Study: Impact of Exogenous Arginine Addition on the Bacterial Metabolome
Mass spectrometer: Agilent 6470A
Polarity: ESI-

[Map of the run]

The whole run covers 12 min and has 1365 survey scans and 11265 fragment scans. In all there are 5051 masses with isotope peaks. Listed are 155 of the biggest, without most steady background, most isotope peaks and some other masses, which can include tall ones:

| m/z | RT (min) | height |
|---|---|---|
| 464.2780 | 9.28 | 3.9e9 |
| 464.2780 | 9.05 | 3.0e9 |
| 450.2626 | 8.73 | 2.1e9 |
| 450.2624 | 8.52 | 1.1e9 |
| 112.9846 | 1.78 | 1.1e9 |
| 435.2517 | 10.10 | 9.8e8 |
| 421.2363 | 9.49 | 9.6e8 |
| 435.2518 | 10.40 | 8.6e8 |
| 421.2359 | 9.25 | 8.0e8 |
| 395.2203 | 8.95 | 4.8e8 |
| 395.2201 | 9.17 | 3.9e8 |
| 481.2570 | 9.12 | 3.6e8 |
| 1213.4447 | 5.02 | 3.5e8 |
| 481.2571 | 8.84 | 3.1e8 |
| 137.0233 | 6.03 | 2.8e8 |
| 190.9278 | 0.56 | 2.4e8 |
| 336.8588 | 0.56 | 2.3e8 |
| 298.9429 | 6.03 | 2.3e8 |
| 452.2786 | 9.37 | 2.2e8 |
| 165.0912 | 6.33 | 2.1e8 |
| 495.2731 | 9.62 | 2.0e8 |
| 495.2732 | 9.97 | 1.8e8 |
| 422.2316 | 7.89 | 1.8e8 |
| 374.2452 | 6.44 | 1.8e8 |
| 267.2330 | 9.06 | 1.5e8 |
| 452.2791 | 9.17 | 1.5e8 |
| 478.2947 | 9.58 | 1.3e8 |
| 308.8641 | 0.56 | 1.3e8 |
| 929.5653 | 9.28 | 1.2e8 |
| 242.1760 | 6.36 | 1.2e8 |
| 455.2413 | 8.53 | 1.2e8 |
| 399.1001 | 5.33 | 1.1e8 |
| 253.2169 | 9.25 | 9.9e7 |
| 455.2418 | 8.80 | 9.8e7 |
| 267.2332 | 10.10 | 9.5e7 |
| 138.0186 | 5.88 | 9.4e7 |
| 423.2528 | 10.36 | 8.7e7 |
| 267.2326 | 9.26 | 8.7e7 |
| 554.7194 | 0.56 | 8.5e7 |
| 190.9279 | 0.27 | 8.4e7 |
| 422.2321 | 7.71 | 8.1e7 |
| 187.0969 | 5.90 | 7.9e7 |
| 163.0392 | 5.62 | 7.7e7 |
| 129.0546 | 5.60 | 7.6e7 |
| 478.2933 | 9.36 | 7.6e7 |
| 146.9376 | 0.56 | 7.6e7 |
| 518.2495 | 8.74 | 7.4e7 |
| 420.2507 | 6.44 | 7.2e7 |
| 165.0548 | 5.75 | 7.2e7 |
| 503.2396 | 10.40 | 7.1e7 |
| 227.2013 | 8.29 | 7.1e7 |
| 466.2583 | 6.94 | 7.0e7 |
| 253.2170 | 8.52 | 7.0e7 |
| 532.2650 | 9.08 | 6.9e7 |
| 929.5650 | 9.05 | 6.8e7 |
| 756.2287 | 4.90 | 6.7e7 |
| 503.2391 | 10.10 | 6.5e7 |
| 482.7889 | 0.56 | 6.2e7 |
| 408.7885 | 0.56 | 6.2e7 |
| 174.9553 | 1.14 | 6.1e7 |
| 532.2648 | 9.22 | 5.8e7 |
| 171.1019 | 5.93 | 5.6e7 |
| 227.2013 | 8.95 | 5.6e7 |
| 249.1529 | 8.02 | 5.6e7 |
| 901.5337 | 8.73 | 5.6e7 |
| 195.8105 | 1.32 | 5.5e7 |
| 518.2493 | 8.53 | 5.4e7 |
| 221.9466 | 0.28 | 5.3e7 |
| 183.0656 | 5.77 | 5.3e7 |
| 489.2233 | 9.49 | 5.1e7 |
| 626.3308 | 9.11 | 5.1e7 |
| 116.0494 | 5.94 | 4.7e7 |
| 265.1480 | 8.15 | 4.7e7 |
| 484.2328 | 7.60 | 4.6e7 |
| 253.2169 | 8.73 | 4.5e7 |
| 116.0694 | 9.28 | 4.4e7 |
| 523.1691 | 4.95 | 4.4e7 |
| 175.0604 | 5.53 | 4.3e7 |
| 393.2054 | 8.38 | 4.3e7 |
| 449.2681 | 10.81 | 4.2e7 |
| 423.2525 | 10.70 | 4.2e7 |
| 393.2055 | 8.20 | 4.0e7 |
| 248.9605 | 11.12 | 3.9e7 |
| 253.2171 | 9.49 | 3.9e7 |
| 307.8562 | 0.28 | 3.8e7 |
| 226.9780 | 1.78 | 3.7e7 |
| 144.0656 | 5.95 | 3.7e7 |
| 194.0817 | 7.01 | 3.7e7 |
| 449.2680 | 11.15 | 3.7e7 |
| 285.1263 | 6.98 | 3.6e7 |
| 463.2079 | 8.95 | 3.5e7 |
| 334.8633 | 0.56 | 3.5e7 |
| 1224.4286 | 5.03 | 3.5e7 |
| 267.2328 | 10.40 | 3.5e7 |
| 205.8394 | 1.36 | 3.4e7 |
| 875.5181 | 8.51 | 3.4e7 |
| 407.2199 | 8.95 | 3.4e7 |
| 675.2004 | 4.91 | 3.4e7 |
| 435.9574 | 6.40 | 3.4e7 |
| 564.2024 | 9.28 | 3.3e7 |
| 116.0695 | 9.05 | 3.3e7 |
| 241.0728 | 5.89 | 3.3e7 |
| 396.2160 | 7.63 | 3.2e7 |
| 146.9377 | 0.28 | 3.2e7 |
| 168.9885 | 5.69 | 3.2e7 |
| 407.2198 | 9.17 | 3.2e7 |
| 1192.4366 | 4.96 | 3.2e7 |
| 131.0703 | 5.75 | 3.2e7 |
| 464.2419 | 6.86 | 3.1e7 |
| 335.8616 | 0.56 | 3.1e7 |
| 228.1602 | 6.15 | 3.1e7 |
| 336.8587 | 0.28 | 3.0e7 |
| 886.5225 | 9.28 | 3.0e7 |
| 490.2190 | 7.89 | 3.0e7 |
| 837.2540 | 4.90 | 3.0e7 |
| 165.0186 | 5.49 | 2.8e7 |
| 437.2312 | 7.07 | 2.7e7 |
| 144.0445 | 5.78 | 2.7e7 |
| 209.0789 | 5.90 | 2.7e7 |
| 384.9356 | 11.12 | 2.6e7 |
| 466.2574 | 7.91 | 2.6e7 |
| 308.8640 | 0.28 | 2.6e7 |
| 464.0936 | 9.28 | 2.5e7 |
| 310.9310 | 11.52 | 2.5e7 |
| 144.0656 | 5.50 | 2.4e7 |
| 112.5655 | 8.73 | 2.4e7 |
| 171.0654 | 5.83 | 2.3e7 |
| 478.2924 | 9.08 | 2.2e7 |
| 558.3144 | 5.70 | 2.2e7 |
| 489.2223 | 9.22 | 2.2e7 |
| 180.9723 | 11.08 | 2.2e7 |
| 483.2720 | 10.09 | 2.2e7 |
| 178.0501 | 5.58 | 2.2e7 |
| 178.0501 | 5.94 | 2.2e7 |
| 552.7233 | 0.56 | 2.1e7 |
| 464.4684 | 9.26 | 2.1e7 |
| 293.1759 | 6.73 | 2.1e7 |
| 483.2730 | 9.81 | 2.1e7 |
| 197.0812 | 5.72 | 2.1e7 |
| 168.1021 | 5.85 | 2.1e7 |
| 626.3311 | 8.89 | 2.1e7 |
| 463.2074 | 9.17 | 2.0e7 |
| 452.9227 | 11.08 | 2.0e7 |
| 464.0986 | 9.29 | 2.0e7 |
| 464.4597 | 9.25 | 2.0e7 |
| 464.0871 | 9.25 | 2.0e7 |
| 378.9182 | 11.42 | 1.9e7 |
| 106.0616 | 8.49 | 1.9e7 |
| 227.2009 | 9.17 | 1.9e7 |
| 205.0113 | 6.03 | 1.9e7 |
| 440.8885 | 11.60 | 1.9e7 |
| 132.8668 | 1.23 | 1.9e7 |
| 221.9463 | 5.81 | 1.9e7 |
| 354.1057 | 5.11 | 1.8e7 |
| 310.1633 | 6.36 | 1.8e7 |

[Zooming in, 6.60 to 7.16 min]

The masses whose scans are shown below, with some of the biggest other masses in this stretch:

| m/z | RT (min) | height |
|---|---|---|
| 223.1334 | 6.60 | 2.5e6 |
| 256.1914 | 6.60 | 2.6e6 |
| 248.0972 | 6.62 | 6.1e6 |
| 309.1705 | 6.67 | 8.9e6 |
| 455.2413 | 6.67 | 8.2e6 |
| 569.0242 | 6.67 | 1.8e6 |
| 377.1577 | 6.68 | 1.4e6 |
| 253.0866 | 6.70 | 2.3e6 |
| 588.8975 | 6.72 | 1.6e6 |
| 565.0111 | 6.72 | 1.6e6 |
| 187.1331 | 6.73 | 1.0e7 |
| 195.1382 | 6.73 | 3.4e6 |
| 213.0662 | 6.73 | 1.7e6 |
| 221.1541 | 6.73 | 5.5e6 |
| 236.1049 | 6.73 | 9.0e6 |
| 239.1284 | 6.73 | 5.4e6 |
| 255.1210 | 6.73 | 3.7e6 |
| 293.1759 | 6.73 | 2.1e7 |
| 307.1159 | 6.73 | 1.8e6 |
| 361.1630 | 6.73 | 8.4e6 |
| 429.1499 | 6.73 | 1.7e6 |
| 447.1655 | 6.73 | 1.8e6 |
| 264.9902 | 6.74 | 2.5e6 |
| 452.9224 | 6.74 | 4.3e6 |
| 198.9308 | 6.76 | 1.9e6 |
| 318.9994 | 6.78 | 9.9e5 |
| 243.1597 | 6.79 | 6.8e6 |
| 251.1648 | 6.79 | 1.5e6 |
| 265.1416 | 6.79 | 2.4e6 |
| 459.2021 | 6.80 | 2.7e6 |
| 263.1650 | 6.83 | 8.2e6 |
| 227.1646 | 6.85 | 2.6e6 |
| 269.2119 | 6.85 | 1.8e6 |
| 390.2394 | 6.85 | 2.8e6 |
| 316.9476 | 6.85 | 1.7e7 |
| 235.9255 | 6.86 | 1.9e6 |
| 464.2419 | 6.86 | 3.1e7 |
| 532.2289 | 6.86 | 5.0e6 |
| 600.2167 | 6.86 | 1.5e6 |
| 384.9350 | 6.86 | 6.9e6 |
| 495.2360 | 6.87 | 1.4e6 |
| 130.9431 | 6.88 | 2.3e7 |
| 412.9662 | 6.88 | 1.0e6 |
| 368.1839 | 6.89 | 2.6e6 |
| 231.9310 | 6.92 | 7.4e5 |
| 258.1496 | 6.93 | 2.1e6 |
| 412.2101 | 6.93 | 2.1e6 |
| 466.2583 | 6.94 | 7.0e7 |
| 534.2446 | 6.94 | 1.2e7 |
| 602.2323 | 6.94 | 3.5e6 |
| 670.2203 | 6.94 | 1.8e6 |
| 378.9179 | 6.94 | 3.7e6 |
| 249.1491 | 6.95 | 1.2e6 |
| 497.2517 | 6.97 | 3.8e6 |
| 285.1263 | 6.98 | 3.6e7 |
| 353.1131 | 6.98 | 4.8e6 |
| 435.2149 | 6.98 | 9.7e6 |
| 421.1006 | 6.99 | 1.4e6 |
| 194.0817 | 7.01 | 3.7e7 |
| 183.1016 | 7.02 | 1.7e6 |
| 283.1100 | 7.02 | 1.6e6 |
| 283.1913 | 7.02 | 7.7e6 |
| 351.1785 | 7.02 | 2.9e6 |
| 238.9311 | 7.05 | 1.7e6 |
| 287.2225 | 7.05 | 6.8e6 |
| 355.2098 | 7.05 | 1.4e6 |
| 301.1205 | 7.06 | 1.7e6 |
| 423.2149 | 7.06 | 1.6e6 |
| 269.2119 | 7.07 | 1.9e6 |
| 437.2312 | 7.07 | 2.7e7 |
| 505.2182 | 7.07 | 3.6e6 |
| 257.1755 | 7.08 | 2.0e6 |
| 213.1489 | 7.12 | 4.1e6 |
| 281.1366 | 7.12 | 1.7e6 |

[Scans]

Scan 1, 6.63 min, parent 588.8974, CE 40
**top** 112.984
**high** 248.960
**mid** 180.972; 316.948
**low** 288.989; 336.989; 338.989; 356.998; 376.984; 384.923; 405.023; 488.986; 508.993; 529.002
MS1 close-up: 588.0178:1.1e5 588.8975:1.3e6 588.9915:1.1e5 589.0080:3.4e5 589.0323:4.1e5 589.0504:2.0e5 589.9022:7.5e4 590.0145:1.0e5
Likely inorganic or metal-containing ion.

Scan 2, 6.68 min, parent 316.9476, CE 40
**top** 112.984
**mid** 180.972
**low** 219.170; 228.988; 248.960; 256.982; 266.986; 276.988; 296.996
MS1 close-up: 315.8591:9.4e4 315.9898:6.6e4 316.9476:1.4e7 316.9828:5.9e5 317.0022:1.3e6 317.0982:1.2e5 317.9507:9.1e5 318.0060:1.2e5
Likely inorganic or metal-containing ion.

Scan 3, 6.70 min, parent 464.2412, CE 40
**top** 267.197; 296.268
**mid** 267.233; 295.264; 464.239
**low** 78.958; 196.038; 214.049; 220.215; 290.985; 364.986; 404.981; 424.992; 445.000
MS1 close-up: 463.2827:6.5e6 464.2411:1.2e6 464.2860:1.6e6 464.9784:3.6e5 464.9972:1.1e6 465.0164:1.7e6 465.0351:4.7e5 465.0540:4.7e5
The ion is C21H39NO8P-. The spectrum may be mixed.
Peaks: m/z 78.958 O3P-; m/z 267.233 C17H31O2- loss of C4H8NO6P; m/z 295.264 C19H35O2- loss of C2H4NO6P; m/z 464.239 C21H39NO8P- precursor

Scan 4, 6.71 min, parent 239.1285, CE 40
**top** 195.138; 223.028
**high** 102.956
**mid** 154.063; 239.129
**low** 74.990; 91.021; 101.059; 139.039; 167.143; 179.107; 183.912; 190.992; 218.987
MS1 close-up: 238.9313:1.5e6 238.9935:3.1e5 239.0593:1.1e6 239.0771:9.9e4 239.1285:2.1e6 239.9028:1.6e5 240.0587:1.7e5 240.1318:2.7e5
Ion formula probably C13H19O4-. The call may need more than this one scan. The spectrum may be mixed.

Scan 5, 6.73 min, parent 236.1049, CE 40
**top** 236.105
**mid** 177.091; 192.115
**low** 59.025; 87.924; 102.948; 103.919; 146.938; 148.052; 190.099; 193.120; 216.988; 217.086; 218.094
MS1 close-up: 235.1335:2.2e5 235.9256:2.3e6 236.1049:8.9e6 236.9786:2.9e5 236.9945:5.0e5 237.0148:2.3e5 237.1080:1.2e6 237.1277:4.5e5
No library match. Candidate ion formulas, none certain: C11H14N3O3-, score 0.81. The first would be C11H15N3O3 as [M-H]-. If C11H14N3O3-: fragments: 218.094 C11H12N3O2-, 192.115 C10H14N3O-, 148.052 C7H6N3O-. Neutral losses: H2O to 218.094, CO2 to 192.115.

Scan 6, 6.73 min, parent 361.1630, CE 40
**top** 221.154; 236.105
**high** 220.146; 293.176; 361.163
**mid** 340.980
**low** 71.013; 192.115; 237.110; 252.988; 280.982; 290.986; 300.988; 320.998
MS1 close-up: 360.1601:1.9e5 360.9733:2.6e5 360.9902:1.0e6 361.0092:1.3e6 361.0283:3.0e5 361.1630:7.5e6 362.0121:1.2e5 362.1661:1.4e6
Tentatively CC(C)(C)C1=CC(O)(CCC(=O)O)C=C(C(C)(C)C)C1=O (C17H26O4, [M-H+HCOONa]-). Another ion of the same compound would help confirm this.
Peaks: m/z 71.013 C3H3O2-; m/z 221.154 C14H21O2- loss of C4H5NaO4; m/z 293.176 C17H25O4- loss of CHNaO2; m/z 361.163 C18H26NaO6- precursor

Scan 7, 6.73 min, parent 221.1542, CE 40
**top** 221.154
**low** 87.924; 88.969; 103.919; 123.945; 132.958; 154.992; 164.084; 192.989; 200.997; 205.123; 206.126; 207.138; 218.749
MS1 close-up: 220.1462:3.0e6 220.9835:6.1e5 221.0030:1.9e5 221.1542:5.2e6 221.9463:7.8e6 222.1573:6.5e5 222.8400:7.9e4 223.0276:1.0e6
Comes out with scan 6, which has this ion among its fragments, so it may be a piece formed before the scan. From this scan alone: The ion is C14H21O2-. May be an in-source fragment.

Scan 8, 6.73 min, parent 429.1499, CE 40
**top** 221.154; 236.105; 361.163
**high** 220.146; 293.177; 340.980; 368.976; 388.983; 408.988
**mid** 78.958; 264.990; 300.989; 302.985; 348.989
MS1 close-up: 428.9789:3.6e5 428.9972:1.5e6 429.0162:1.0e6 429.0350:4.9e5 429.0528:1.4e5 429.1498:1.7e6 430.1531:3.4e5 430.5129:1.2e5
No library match. Candidate ion formulas, none certain: C23H26O6P-, score 0.10. The spectrum may be mixed.

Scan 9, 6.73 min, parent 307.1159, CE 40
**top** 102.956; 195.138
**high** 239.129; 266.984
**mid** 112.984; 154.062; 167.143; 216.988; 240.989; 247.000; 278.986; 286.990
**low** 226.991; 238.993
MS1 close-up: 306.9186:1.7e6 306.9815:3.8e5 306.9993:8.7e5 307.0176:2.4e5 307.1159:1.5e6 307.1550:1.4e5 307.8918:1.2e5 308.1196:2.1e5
Ion formula probably C14H20NaO6-. Another ion of the same compound would help confirm this. The spectrum may be mixed.
Peaks: m/z 112.984 C2H2NaO4- loss of C12H18O2; m/z 167.143 C11H19O- loss of C3HNaO5; m/z 195.138 C12H19O2- loss of C2HNaO4; m/z 239.129 C13H19O4- loss of CHNaO2

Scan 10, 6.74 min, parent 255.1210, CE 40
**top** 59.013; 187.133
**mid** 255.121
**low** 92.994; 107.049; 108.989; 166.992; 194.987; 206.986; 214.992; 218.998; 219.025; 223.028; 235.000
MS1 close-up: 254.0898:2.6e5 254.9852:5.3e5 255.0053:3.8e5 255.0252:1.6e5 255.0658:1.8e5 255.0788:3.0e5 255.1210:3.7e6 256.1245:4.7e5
Ion C11H20NaO5-, likely [M-H+HCOONa]- of C10H20O3; structure open. Another ion of the same compound would help confirm this.
Peaks: m/z 59.013 C2H3O2- loss of C9H17NaO3; m/z 92.994 C3H2NaO2- loss of C8H18O3; m/z 108.989 C3H2NaO3- loss of C8H18O2; m/z 187.133 C10H19O3- loss of CHNaO2; m/z 255.121 C11H20NaO5- precursor

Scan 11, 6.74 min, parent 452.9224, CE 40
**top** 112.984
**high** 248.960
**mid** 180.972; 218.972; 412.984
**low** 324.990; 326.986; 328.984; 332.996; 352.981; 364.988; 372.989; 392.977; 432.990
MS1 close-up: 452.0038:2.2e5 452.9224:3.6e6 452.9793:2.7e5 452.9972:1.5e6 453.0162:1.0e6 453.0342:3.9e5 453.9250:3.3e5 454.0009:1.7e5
Likely inorganic or metal-containing ion. This scan alone may not settle the call.

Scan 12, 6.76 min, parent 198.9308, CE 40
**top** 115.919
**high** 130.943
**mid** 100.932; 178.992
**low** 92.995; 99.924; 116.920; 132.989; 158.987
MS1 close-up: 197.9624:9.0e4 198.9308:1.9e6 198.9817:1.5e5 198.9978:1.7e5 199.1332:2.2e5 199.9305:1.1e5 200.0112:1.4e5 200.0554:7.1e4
Likely inorganic or metal-containing ion.

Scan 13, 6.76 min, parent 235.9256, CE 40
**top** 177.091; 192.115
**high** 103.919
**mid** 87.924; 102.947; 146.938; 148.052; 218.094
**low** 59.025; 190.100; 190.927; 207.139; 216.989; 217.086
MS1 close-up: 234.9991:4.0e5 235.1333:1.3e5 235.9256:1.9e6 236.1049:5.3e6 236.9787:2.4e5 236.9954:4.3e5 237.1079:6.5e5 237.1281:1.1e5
Probably not a sample metabolite as such: iron adduct ion, FeC4H4O8-. The spectrum may be mixed.

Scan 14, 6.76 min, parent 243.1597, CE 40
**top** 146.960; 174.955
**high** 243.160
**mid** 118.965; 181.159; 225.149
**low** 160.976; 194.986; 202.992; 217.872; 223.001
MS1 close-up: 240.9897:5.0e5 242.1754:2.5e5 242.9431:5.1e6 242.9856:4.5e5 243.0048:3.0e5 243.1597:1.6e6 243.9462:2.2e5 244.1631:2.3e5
[M-H]- of C13H24O4; probably Brassylic acid, O=C(O)CCCCCCCCCCCC(=O)O or a near isomer. Some main peaks are unassigned, so the spectrum may be mixed. The spectrum may be mixed.

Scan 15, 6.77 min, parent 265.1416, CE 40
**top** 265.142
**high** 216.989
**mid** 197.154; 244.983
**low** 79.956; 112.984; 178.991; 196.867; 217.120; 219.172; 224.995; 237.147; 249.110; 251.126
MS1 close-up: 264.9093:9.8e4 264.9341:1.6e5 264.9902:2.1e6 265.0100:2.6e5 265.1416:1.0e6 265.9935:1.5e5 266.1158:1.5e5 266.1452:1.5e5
Comes out with scan 14, and together they fit one molecule, C13H24O4, as [M-H]- there and [M+Na-2H]- here. That would make the ion C13H22NaO4-.

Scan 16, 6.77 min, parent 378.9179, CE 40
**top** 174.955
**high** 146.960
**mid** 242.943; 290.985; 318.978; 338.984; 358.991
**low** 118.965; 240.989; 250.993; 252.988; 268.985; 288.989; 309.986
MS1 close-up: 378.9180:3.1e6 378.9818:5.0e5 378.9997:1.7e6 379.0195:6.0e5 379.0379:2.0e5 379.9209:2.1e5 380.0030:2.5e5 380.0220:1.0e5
Likely inorganic or metal-containing ion. This scan alone may not settle the call.

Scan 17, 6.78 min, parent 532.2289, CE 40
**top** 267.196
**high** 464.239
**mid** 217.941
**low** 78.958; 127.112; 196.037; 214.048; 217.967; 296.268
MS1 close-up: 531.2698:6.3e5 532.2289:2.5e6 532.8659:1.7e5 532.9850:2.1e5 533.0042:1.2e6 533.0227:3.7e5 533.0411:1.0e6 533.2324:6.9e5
Probably PE 16:1, C21H40NO8P, as [M-H+HCOONa]-. Another ion of the same compound would help confirm this.
Peaks: m/z 78.958 O3P-; m/z 267.196 C16H27O3-

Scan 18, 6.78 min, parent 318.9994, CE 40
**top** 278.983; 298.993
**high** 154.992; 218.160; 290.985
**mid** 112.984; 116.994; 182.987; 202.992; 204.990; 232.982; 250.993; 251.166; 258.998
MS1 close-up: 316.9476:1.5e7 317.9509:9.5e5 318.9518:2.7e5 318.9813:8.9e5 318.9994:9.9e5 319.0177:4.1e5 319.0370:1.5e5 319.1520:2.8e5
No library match. No formula scored well. Neutral losses: HF to 298.993. The spectrum may be mixed.

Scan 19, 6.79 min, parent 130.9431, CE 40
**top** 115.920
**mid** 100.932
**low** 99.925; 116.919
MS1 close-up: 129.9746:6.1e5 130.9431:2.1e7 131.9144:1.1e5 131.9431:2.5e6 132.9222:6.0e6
Likely inorganic or metal-containing ion.

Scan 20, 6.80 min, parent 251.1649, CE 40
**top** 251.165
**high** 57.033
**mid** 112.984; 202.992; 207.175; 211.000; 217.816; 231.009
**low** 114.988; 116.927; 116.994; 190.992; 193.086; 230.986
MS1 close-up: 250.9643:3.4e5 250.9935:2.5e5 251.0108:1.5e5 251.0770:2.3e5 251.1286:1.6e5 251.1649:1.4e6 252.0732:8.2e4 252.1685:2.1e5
Ion formula probably C15H23O3-.

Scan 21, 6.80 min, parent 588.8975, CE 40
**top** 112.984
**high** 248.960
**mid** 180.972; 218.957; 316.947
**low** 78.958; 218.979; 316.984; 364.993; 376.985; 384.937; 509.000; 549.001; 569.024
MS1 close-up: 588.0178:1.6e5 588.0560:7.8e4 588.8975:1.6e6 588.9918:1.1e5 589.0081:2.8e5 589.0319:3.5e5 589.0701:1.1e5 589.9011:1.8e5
Likely inorganic or metal-containing ion.

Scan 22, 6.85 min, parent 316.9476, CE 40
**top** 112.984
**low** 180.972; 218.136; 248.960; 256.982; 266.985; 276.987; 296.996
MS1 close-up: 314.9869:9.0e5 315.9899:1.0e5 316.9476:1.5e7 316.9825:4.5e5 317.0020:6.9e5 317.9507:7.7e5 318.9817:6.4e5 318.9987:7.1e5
Likely inorganic or metal-containing ion.

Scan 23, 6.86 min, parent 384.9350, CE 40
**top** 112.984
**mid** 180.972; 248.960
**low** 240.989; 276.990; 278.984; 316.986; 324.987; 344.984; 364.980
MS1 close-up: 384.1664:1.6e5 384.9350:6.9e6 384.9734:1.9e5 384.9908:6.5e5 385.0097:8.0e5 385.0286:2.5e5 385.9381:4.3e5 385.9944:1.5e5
Probably not a sample metabolite as such: salt cluster ion, C6O6F9Na2-.

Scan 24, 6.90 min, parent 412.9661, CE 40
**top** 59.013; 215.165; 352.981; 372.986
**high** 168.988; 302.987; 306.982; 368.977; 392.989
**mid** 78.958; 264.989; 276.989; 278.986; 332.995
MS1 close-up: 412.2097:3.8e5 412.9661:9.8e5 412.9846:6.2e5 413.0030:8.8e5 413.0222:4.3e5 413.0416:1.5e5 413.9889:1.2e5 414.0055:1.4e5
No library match. No formula scored well. Neutral losses: CO2 to 368.977. The spectrum may be mixed.

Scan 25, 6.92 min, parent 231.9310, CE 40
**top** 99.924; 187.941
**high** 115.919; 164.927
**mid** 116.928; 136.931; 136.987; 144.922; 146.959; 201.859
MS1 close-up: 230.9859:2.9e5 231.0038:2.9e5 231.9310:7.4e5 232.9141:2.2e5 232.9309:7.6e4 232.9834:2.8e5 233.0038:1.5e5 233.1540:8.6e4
Likely inorganic or metal-containing ion.

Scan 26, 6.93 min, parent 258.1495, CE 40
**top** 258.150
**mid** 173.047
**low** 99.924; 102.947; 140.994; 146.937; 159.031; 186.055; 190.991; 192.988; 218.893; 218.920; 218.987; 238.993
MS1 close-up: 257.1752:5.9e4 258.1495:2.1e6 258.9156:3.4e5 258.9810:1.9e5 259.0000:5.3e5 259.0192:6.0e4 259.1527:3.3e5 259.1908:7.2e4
Tentatively 2-heptyl-3-hydroxy-4(1H)-Quinolone, CCCCCCCc1nc2ccccc2c(O)c1O or a related isomer (C16H21NO2, [M-H]-).
Peaks: m/z 186.055 C11H8NO2- loss of C5H12; m/z 258.150 C16H20NO2- precursor
Ranked candidates for C16H21NO2 [M-H]-: 2-heptyl-3-hydroxy-4(1H)-Quinolone, CCCCCCCc1nc2ccccc2c(O)c1O, p=0.18; 2-heptyl-1-oxidoquinolin-1-ium-3-ol, CCCCCCCc1c(O)cc2ccccc2[n+]1[O-], p=0.07; something else, p=0.75

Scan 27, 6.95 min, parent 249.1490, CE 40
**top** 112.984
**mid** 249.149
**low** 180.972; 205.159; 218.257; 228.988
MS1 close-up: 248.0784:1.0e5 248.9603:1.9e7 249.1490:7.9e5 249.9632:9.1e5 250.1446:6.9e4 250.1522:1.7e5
Ion formula probably C15H21O3-. Another ion of the same compound would help confirm this. Some main peaks are unassigned, so the spectrum may be mixed. The spectrum may be mixed.

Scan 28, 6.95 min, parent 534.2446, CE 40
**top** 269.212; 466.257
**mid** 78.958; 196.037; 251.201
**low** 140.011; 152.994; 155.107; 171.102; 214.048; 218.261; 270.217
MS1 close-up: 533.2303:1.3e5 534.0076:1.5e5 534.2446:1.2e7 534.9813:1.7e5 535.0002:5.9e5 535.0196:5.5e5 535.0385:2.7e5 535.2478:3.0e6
Probably PE 16:0, C21H42NO8P, as [M-H+HCOONa]-. Another ion of the same compound would help confirm this.
Peaks: m/z 78.958 O3P-; m/z 155.107 C9H15O2-; m/z 171.102 C9H15O3-; m/z 251.201 C16H27O2-; m/z 269.212 C16H29O3-; m/z 466.257 C21H41NO8P- loss of CHNaO2

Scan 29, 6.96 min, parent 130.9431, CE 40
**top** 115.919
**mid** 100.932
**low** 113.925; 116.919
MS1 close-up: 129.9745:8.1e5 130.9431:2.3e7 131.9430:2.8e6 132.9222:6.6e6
Likely inorganic or metal-containing ion.

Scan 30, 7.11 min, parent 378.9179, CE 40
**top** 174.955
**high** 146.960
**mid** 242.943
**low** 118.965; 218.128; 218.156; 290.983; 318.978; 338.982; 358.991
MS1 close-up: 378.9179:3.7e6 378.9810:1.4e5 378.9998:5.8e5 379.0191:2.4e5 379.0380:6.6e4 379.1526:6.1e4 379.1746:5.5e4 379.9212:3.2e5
Likely inorganic or metal-containing ion.

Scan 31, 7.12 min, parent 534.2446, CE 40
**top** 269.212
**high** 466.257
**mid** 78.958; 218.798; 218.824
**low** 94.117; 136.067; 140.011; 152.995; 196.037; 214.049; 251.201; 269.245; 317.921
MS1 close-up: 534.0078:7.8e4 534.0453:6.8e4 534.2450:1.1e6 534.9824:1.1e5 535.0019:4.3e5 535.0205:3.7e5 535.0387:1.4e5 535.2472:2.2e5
A weak lead: PE 16:0, C21H42NO8P, [M-H+HCOONa]-. Another ion of the same compound would help confirm this.
Peaks: m/z 78.958 O3P-; m/z 251.201 C16H27O2-; m/z 269.212 C16H29O3-

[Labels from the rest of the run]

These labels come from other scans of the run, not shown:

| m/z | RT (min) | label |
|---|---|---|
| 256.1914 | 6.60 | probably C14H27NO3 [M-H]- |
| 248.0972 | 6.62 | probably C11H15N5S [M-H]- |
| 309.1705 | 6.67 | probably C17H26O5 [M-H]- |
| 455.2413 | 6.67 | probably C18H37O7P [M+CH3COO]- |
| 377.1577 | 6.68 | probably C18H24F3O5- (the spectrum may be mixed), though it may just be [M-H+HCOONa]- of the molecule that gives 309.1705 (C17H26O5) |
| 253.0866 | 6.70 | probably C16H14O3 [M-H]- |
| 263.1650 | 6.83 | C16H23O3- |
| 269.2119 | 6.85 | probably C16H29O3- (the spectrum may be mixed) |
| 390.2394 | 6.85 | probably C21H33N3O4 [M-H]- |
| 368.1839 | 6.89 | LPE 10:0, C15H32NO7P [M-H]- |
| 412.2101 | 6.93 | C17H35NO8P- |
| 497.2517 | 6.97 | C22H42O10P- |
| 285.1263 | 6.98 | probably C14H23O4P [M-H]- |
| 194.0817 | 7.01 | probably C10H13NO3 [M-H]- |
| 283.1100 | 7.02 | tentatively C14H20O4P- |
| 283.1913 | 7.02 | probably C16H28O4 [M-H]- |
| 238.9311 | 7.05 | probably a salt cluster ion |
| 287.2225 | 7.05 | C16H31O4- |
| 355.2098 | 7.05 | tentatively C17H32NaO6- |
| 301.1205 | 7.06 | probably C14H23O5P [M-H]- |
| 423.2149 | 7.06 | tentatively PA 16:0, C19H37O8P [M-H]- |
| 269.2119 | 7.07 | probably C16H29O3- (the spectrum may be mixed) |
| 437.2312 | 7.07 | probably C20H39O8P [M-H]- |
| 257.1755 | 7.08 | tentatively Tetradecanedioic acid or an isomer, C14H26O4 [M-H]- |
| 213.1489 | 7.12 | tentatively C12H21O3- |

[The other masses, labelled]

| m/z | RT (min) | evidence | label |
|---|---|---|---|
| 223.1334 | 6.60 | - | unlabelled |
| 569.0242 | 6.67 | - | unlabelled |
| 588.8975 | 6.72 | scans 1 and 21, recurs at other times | probably an inorganic or metal-containing ion (perhaps background, or a peak's tail) |
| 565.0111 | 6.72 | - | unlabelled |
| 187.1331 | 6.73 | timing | probably [M-H]- of the molecule that gives 255.1210 (C10H20O3) |
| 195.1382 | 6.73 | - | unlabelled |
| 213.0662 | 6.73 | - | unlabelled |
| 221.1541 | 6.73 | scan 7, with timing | C14H21O2-, probably an in-source fragment of the molecule that gives 361.1630 (tentatively CC(C)(C)C1=CC(O)(CCC(=O)O)C=C(C(C)(C)C)C1=O), usually a lab contaminant |
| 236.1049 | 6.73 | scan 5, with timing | probably an in-source fragment of the molecule that gives 361.1630 (tentatively CC(C)(C)C1=CC(O)(CCC(=O)O)C=C(C(C)(C)C)C1=O), usually a lab contaminant |
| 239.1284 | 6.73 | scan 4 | tentatively C13H19O4- (the spectrum may be mixed) |
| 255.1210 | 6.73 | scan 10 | probably C10H20O3 [M-H+HCOONa]- |
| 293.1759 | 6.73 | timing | probably [M-H]- of the molecule that gives 361.1630 (tentatively CC(C)(C)C1=CC(O)(CCC(=O)O)C=C(C(C)(C)C)C1=O), usually a lab contaminant |
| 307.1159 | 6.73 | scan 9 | tentatively C14H20NaO6- (the spectrum may be mixed) |
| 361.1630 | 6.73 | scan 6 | tentatively CC(C)(C)C1=CC(O)(CCC(=O)O)C=C(C(C)(C)C)C1=O, C17H26O4 [M-H+HCOONa]-, usually a lab contaminant |
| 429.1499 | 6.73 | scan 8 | unlabelled |
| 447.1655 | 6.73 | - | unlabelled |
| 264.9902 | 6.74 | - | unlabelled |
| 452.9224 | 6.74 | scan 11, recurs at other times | probably an inorganic or metal-containing ion (perhaps background, or a peak's tail) |
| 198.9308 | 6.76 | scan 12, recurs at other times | probably an inorganic or metal-containing ion (perhaps background, or a peak's tail) |
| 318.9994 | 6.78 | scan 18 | unlabelled |
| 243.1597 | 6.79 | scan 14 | likely Brassylic acid or an isomer, C13H24O4 [M-H]- (the spectrum may be mixed), usually a lab contaminant |
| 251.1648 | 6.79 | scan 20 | tentatively C15H23O3- |
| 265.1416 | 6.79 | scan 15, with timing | probably [M+Na-2H]- of the molecule that gives 243.1597 (likely Brassylic acid or an isomer), usually a lab contaminant |
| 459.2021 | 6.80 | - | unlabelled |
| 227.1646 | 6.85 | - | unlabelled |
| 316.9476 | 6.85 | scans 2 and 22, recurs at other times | probably an inorganic or metal-containing ion (perhaps background, or a peak's tail) |
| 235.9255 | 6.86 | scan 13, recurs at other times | probably an iron adduct ion (perhaps background, or a peak's tail) |
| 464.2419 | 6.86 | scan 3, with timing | probably [M-H]- of the molecule that gives 532.2289 (likely PE 16:1) |
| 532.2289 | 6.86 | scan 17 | likely PE 16:1, C21H40NO8P [M-H+HCOONa]- |
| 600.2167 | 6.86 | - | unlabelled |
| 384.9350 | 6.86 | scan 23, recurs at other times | probably a salt cluster ion (perhaps background, or a peak's tail) |
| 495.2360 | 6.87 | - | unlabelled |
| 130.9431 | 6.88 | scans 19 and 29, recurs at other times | probably an inorganic or metal-containing ion (perhaps background, or a peak's tail) |
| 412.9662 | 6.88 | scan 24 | unlabelled |
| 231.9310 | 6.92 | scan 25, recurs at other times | probably an inorganic or metal-containing ion (perhaps background, or a peak's tail) |
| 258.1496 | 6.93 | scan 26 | tentatively 2-heptyl-3-hydroxy-4(1H)-Quinolone or an isomer, C16H21NO2 [M-H]- |
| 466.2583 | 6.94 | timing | probably [M-H]- of the molecule that gives 534.2446 (likely PE 16:0) |
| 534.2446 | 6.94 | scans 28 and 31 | likely PE 16:0, C21H42NO8P [M-H+HCOONa]- |
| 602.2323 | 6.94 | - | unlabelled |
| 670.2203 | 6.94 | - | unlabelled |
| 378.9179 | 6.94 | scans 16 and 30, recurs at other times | probably an inorganic or metal-containing ion (perhaps background, or a peak's tail) |
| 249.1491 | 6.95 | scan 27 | tentatively C15H21O3- (the spectrum may be mixed) |
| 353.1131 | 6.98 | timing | probably [M-H+HCOONa]- of the molecule that gives 285.1263 (C14H23O4P) |
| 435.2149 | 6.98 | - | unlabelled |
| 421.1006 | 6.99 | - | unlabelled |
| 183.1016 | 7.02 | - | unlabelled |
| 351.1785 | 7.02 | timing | probably [M-H+HCOONa]- of the molecule that gives 283.1913 (C16H28O4) |
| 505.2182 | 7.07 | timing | probably [M-H+CH3COONa]- of the molecule that gives 423.2149 (tentatively PA 16:0) |
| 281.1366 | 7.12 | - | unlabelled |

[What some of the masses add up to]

- At 6.73 min, 4 masses probably come from one molecule, tentatively CC(C)(C)C1=CC(O)(CCC(=O)O)C=C(C(C)(C)C)C1=O (C17H26O4), usually a lab contaminant: 361.1630 [M-H+HCOONa]-, 293.1759 [M-H]-, 221.1541 fragment and 236.1049 fragment.
- At 6.73 min, 2 masses probably come from one molecule, C10H20O3: 255.1210 [M-H+HCOONa]- and 187.1331 [M-H]-.
- At 6.79 min, 2 masses probably come from one molecule, likely Brassylic acid or an isomer (C13H24O4), usually a lab contaminant: 243.1597 [M-H]- and 265.1416 [M+Na-2H]-.
- At 6.86 min, 2 masses probably come from one molecule, likely PE 16:1 (C21H40NO8P): 532.2289 [M-H+HCOONa]- and 464.2419 [M-H]-.
- At 6.94 min, 2 masses probably come from one molecule, likely PE 16:0 (C21H42NO8P): 534.2446 [M-H+HCOONa]- and 466.2583 [M-H]-.
- At 6.98 min, 2 masses probably come from one molecule, C14H23O4P: 285.1263 [M-H]- and 353.1131 [M-H+HCOONa]-.
- At 7.02 min, 2 masses probably come from one molecule, C16H28O4: 283.1913 [M-H]- and 351.1785 [M-H+HCOONa]-.
- At 7.06 min, 2 masses probably come from one molecule, tentatively PA 16:0 (C19H37O8P): 423.2149 [M-H]- and 505.2182 [M-H+CH3COONa]-.